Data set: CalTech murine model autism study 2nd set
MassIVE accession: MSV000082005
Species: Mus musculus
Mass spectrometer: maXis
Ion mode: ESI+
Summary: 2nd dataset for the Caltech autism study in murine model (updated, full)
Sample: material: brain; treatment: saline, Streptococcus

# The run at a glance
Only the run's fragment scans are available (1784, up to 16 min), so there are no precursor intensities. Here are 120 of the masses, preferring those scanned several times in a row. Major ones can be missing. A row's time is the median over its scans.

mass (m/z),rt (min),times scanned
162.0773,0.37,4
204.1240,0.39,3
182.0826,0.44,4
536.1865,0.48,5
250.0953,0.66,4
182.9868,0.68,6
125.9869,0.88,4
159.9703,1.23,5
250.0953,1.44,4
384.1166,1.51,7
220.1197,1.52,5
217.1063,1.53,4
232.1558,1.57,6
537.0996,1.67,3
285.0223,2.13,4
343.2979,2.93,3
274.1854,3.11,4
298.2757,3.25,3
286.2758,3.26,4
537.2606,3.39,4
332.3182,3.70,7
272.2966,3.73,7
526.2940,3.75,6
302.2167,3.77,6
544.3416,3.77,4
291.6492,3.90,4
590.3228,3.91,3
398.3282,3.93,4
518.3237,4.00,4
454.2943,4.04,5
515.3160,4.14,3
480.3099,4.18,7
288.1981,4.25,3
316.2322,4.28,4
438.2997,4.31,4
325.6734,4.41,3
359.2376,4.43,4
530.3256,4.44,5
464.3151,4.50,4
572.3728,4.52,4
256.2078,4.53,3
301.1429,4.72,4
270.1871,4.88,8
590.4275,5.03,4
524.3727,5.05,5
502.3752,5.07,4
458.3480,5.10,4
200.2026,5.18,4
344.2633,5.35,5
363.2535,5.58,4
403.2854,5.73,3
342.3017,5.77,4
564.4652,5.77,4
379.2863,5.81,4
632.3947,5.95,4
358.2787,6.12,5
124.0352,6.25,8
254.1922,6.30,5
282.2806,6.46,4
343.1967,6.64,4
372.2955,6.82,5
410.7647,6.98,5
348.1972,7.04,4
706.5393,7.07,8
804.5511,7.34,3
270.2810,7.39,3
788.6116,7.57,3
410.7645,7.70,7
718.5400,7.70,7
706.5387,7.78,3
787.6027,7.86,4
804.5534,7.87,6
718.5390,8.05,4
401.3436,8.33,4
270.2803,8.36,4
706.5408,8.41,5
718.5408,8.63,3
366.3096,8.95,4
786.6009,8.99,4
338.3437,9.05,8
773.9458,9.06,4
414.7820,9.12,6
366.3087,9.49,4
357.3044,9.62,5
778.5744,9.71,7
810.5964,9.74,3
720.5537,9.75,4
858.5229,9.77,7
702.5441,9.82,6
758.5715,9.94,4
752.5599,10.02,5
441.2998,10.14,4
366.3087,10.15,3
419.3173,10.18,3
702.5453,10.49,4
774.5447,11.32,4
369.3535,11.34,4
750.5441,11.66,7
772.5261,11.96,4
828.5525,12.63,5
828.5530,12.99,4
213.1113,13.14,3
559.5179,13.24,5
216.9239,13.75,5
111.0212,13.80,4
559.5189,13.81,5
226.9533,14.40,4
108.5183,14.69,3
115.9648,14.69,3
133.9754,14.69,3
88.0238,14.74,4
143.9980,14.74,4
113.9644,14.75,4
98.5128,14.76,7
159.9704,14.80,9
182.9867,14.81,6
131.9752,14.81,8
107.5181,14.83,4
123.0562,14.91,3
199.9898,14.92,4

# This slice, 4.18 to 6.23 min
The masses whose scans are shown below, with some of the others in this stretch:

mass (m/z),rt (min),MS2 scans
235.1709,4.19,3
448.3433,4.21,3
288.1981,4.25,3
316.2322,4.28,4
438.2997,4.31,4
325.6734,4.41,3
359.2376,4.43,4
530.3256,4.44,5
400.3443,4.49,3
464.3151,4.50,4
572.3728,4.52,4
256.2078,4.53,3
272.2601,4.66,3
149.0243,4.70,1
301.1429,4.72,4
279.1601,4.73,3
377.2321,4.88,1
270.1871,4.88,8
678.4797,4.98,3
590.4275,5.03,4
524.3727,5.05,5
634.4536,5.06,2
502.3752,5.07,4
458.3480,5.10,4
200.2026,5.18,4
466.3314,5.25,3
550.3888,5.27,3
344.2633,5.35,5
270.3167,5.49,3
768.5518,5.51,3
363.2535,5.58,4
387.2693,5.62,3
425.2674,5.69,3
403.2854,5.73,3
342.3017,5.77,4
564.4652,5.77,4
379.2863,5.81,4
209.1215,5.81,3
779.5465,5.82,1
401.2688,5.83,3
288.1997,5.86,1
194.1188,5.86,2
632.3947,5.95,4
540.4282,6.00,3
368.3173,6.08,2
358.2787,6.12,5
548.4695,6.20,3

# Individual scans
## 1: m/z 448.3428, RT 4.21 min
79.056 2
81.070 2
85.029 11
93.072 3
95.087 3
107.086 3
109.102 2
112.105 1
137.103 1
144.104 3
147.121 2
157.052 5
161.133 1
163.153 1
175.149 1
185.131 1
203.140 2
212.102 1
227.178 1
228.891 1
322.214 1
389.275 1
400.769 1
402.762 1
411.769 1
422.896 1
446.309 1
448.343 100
Lipid: CAR 20:4 (C27H45NO4, [M+H]+).
Annotated peaks: 79.056 = C6H7+ | 81.070 = C6H9+ | 85.029 = C4H5O2+ | 93.072 = C7H9+ | 95.087 = C7H11+ | 107.086 = C8H11+ | 109.102 = C8H13+ | 144.104 = C7H14NO2+ | 161.133 = C12H17+ | 175.149 = C13H19+ | 448.343 = C27H46NO4+ precursor

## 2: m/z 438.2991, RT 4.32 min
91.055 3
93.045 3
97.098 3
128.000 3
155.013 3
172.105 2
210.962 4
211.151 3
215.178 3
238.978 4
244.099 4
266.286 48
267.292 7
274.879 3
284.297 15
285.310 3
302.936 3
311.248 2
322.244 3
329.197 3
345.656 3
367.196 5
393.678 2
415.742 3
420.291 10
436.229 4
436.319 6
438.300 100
The ion is C21H45NO6P+. Estimated probability 0.92.
Annotated peaks: 91.055 = C7H7+ | 211.151 = C16H19+ | 266.286 = C18H36N+ loss of C3H9O6P | 284.297 = C18H38NO+ loss of C3H7O5P | 420.291 = C21H43NO5P+ loss of H2O | 438.300 = C21H45NO6P+ precursor

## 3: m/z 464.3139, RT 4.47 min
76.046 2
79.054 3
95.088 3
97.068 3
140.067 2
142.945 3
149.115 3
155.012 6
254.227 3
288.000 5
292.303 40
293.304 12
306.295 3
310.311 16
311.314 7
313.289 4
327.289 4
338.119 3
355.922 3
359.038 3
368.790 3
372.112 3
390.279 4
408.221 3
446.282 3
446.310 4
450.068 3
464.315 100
The ion is C23H47NO6P+. Estimated probability 0.97.
Annotated peaks: 79.054 = C6H7+ | 292.303 = C20H38N+ loss of C3H9O6P | 310.311 = C20H40NO+ loss of C3H7O5P | 327.289 = C20H39O3+ loss of C3H8NO3P | 390.279 = C20H41NO4P+ loss of C3H6O2 | 464.315 = C23H47NO6P+ precursor

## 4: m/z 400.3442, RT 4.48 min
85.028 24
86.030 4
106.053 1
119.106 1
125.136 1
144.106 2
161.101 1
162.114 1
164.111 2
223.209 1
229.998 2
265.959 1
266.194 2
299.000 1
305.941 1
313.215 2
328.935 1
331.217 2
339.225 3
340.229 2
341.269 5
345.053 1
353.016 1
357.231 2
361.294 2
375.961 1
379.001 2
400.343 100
The ion is C23H46NO4+. Estimated probability 0.98.
Annotated peaks: 85.028 = C4H5O2+ | 119.106 = C6H15O2+ | 162.114 = C7H16NO3+ | 223.209 = C15H27O+ loss of C8H19NO3 | 341.269 = C20H37O4+ loss of C3H9N | 400.343 = C23H46NO4+ precursor

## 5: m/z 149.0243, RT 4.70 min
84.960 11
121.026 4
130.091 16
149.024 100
Best ion formula, uncertain: C8H5O3+. May be an in-source fragment.

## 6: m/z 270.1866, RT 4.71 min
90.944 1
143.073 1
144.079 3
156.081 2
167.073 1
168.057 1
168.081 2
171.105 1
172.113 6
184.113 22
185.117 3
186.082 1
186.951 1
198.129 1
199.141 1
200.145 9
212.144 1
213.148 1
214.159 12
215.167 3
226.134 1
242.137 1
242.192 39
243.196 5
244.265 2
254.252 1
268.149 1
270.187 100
Ion C18H24NO+, likely [M+H]+ of C18H23NO; structure open. Estimated probability 0.85.
Annotated peaks: 156.081 = C11H10N+ loss of C7H14O | 168.081 = C12H10N+ loss of C6H14O | 172.113 = C12H14N+ loss of C6H10O | 184.113 = C13H14N+ loss of C5H10O | 200.145 = C14H18N+ loss of C4H6O | 214.159 = C15H20N+ loss of C3H4O | 242.192 = C17H24N+ loss of CO | 270.187 = C18H24NO+ precursor

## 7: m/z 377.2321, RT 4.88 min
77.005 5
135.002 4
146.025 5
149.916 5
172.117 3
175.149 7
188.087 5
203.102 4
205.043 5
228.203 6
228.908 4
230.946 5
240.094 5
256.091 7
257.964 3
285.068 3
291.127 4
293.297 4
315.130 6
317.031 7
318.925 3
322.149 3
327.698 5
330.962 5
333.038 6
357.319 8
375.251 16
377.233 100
Best ion formula, uncertain: C20H34NaO5+. This ion alone may not settle the call.

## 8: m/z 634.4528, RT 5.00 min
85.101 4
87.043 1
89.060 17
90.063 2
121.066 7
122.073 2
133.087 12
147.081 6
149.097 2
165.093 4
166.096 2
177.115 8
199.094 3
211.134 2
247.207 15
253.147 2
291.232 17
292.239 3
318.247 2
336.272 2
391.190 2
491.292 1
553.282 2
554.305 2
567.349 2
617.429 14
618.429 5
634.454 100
The ion is C33H64NO10+. Estimated probability 1.00.
Annotated peaks: 85.101 = C6H13+ | 87.043 = C4H7O2+ | 89.060 = C4H9O2+ | 121.066 = C8H9O+ | 133.087 = C6H13O3+ | 147.081 = C10H11O+ | 149.097 = C10H13O+ | 165.093 = C10H13O2+ | 211.134 = C12H19O3+ | 247.207 = C17H27O+ | 253.147 = C14H21O4+ | 291.232 = C19H31O2+ | 318.247 = C20H32NO2+ | 336.272 = C24H34N+ | 491.292 = C24H43O10+ loss of C9H21N | 617.429 = C33H61O10+ loss of NH3 | 618.429 = C32H60NO10+ loss of CH4 | 634.454 = C33H64NO10+ precursor

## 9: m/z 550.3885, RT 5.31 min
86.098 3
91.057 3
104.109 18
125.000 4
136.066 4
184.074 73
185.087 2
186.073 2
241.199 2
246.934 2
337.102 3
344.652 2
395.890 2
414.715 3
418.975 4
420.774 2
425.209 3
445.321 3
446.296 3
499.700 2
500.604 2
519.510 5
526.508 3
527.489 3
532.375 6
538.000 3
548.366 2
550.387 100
Ion C28H57NO7P+, likely [M+H]+ of C28H56NO7P; structure open. Estimated probability 0.96.
Annotated peaks: 86.098 = C5H12N+ | 104.109 = C5H14NO+ | 125.000 = C2H6O4P+ | 184.074 = C5H15NO4P+ | 532.375 = C28H55NO6P+ loss of H2O | 550.387 = C28H57NO7P+ precursor

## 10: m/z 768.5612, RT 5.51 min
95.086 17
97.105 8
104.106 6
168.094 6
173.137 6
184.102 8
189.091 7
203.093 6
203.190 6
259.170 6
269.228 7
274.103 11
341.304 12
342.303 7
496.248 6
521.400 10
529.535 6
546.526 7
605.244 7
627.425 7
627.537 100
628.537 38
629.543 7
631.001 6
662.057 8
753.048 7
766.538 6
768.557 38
Best ion formula, uncertain: C43H79NO8P+. Estimated probability 0.78. Class: Glycerophospholipids.
Annotated peaks: 95.086 = C7H11+ | 189.091 = C12H13O2+ | 203.093 = C9H15O5+ | 259.170 = C17H23O2+ | 269.228 = C20H29+ | 341.304 = C21H41O3+ | 342.303 = C20H40NO3+ | 521.400 = C28H58O6P+ | 529.535 = C37H69O+ | 546.526 = C36H68NO2+ | 627.537 = C41H71O4+ loss of C2H8NO4P | 768.557 = C43H79NO8P+ precursor

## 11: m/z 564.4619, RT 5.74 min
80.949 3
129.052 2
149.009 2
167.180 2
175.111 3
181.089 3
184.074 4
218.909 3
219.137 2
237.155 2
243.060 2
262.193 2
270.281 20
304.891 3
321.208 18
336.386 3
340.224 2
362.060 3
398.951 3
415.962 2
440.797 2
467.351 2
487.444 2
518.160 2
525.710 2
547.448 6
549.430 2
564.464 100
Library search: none. Formula candidates: C34H62NO5+, score 0.24. Low-mass fragments fit 167.180 C12H23+.

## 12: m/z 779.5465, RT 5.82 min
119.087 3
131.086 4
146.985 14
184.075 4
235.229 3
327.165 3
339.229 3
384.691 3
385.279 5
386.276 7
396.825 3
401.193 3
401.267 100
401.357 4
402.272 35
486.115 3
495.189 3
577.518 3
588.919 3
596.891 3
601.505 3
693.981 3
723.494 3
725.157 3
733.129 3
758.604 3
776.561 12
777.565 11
A weak lead: MG 20:4, C23H38O4, [2M+Na]+. This ion alone may not settle the call. Estimated probability 0.52.
Annotated peaks: 131.086 = C10H11+ | 385.279 = C25H37O3+ | 401.267 = C23H38NaO4+

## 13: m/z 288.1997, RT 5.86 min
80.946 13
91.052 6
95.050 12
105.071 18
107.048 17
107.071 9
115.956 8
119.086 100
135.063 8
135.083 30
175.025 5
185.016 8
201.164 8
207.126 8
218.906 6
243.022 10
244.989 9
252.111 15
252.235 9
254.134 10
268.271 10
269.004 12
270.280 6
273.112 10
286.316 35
Best ion formula, uncertain: C18H26NO2+. A better scan would help confirm this. Estimated probability 0.89.
Annotated peaks: 95.050 = C6H7O+ loss of C12H19NO | 105.071 = C8H9+ loss of C10H17NO2 | 119.086 = C9H11+ loss of C9H15NO2 | 135.083 = C9H11O+ loss of C9H15NO | 201.164 = C15H21+ loss of C3H5NO2

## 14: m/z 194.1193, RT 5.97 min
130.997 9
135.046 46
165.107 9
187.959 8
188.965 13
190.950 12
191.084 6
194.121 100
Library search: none. Formula candidates: C11H16NO2+, score 0.11. Mass differences fit C3H9N to 135.046.

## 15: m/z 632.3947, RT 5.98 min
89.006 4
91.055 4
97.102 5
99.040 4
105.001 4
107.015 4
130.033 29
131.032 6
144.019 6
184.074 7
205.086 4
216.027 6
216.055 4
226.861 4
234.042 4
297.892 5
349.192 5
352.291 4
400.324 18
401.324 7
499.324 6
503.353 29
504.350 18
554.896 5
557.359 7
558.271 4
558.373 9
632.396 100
Ion C31H58N3O8S+, likely [M+H]+ of C31H57N3O8S; structure open. Estimated probability 0.87. Class: Carboxylic acids and derivatives. A better scan would help confirm this.
Annotated peaks: 89.006 = C3H5OS+ | 91.055 = C7H7+ | 97.102 = C7H13+ | 105.001 = C3H5O2S+ | 130.033 = C5H8NOS+ | 216.027 = C6H6N3O6+ | 503.353 = C26H51N2O5S+ loss of C5H7NO3 | 557.359 = C30H53O7S+ loss of CH5N3O | 632.396 = C31H58N3O8S+ precursor
Possible structures for C31H57N3O8S [M+H]+ (probability): CCCCCCCCCCCCCCCCCCOC(=O)CCSCC(NC(=O)CCC(N)C(=O)O)C(=O)NCC(=O)O (in silico), p=0.18 | none of these, p=0.82

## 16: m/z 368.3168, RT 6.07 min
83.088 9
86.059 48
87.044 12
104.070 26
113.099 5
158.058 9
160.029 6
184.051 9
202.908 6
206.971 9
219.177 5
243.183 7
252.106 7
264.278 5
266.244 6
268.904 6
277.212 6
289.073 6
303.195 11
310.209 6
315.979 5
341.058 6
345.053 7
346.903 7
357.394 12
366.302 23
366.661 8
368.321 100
Ion C22H42NO3+, likely [M+H]+ of C22H41NO3; structure open.

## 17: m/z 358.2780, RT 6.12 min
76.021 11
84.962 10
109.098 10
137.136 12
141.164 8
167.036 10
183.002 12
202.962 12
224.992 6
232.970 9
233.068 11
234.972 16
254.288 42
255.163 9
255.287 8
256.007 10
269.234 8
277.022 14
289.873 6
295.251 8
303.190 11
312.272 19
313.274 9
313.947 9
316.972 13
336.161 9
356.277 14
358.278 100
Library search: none. No confident formula. Mass differences fit CH2O2 to 312.272. Low-mass fragments fit 141.164 C10H21+.

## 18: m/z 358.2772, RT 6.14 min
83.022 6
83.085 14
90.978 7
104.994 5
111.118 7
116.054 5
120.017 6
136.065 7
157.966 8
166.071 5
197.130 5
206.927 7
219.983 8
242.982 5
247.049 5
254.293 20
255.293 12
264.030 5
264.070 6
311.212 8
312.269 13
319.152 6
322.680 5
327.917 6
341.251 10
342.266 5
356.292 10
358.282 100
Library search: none. No confident formula. Mass differences fit NH3 to 341.251. Low-mass fragments fit 111.118 C8H15+, 83.085 C6H11+.

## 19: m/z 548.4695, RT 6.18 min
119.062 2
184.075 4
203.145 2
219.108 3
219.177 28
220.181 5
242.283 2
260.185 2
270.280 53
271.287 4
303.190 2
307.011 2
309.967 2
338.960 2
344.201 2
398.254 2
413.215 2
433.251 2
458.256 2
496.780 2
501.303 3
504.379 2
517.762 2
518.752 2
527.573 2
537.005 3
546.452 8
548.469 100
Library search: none. Formula candidates: C34H62NO4+, score 0.55. If C34H62NO4+: peaks explained: 270.280 C17H36NO+, 219.177 C15H23O+, 203.145 C14H19O+, 184.075 C12H10NO+.

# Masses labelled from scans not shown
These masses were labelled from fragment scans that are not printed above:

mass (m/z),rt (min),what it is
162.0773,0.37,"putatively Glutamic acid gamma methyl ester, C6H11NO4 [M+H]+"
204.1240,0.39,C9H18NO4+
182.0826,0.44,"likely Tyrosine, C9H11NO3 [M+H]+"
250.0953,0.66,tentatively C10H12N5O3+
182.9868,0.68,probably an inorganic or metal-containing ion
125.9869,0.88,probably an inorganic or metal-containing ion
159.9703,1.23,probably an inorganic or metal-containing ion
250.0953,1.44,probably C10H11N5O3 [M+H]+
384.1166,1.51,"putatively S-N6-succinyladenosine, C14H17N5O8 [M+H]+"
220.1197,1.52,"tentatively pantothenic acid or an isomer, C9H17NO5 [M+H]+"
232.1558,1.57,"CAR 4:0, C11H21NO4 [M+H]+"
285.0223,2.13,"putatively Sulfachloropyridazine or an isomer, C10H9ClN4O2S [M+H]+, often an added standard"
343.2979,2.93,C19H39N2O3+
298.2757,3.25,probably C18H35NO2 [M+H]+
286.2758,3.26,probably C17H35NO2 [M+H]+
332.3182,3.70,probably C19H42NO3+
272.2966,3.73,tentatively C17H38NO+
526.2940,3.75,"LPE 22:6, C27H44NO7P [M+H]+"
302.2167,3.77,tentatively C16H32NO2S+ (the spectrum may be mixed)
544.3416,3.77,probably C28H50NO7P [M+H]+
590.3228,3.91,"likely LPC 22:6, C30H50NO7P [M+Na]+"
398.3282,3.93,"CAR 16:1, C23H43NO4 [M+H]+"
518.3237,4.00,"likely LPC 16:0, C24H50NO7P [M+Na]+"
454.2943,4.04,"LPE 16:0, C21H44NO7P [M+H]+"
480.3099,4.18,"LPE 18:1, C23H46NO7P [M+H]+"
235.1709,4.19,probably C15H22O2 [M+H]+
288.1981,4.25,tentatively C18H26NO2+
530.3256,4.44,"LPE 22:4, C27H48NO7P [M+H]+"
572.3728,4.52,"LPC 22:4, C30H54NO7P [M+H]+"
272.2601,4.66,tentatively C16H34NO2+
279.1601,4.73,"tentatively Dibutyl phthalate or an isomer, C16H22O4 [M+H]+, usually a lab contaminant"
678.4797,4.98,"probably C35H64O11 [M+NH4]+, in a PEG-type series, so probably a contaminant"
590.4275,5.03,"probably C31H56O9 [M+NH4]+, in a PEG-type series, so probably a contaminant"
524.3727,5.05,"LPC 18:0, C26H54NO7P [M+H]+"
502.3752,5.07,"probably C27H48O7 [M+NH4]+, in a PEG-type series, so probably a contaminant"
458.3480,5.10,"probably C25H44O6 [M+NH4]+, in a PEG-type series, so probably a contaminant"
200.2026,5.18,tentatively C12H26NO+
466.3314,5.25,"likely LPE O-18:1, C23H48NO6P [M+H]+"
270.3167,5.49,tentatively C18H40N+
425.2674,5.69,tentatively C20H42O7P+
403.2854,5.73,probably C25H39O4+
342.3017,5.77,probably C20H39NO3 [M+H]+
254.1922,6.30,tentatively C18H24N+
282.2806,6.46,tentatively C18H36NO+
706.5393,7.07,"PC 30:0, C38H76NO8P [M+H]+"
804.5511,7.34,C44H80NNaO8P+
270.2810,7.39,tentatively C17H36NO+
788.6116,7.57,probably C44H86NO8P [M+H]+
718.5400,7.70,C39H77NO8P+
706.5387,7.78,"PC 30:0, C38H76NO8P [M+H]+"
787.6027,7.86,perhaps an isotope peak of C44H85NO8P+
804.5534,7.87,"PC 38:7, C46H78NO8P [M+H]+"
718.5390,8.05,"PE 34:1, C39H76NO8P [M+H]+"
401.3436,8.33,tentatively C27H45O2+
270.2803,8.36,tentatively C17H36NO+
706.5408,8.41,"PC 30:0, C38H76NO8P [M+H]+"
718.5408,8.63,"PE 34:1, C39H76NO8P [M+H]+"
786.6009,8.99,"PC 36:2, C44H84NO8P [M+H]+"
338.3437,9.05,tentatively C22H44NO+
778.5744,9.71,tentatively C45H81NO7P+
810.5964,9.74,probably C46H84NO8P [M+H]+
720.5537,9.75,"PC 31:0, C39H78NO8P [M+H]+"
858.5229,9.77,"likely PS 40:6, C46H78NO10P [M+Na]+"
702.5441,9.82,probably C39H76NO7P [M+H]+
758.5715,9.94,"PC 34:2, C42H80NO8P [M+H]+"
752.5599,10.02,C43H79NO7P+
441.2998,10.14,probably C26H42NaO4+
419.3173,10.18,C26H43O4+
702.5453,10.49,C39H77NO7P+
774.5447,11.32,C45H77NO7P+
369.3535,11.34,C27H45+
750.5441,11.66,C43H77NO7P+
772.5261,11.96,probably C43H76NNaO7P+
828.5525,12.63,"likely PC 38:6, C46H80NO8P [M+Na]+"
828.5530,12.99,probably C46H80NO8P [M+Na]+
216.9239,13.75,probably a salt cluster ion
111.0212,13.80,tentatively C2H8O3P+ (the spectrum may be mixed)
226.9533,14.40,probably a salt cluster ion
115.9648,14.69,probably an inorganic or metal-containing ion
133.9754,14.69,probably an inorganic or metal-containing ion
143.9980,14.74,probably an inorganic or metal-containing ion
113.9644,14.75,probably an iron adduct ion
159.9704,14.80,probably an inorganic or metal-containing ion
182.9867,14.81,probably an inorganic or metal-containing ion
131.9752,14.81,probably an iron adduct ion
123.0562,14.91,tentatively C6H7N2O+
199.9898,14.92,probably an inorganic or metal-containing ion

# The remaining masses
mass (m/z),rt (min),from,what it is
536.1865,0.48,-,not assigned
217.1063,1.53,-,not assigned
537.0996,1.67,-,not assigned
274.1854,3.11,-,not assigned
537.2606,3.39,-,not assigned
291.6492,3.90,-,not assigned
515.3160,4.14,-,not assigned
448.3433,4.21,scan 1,"CAR 20:4, C27H45NO4 [M+H]+"
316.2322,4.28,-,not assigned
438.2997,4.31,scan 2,C21H45NO6P+
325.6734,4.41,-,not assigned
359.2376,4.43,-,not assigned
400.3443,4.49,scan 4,C23H46NO4+
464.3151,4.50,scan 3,C23H47NO6P+
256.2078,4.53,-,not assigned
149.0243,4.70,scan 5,tentatively C8H5O3+
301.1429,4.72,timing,"probably [M+Na]+ of the molecule that gives 279.1601 (tentatively Dibutyl phthalate or an isomer), usually a lab contaminant"
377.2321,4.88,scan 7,tentatively C20H34NaO5+
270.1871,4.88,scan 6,probably C18H23NO [M+H]+
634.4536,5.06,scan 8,"C33H64NO10+, in a PEG-type series, so probably a contaminant"
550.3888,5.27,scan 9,probably C28H56NO7P [M+H]+
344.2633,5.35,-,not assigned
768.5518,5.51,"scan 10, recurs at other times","tentatively C43H79NO8P+ (perhaps background, or a peak's tail)"
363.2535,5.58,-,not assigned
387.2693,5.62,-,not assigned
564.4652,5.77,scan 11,not assigned
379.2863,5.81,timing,probably [M+H]+ of the molecule that gives 779.5465 (tentatively MG 20:4)
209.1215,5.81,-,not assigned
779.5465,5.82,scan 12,"tentatively MG 20:4, C23H38O4 [2M+Na]+"
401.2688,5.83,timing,probably [M+Na]+ of the molecule that gives 779.5465 (tentatively MG 20:4)
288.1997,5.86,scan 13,tentatively C18H26NO2+
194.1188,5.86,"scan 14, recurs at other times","not assigned (perhaps background, or a peak's tail)"
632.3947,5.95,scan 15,probably C31H57N3O8S [M+H]+
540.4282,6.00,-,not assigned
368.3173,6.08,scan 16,probably C22H41NO3 [M+H]+
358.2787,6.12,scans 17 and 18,not assigned
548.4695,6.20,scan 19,not assigned
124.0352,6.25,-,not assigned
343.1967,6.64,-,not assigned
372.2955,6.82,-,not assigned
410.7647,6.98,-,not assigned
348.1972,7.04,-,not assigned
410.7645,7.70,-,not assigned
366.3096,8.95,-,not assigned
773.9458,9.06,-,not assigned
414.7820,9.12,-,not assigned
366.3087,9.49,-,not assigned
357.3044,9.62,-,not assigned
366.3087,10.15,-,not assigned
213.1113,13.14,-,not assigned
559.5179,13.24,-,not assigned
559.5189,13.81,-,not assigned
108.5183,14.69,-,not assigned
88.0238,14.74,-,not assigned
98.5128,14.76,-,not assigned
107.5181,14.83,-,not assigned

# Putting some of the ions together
- At 4.73 min, 2 masses probably come from one molecule, tentatively Dibutyl phthalate or an isomer (C16H22O4), usually a lab contaminant: 279.1601 [M+H]+ and 301.1429 [M+Na]+.
- At 5.82 min, 3 masses probably come from one molecule, tentatively MG 20:4 (C23H38O4): 779.5465 [2M+Na]+, 379.2863 [M+H]+ and 401.2688 [M+Na]+.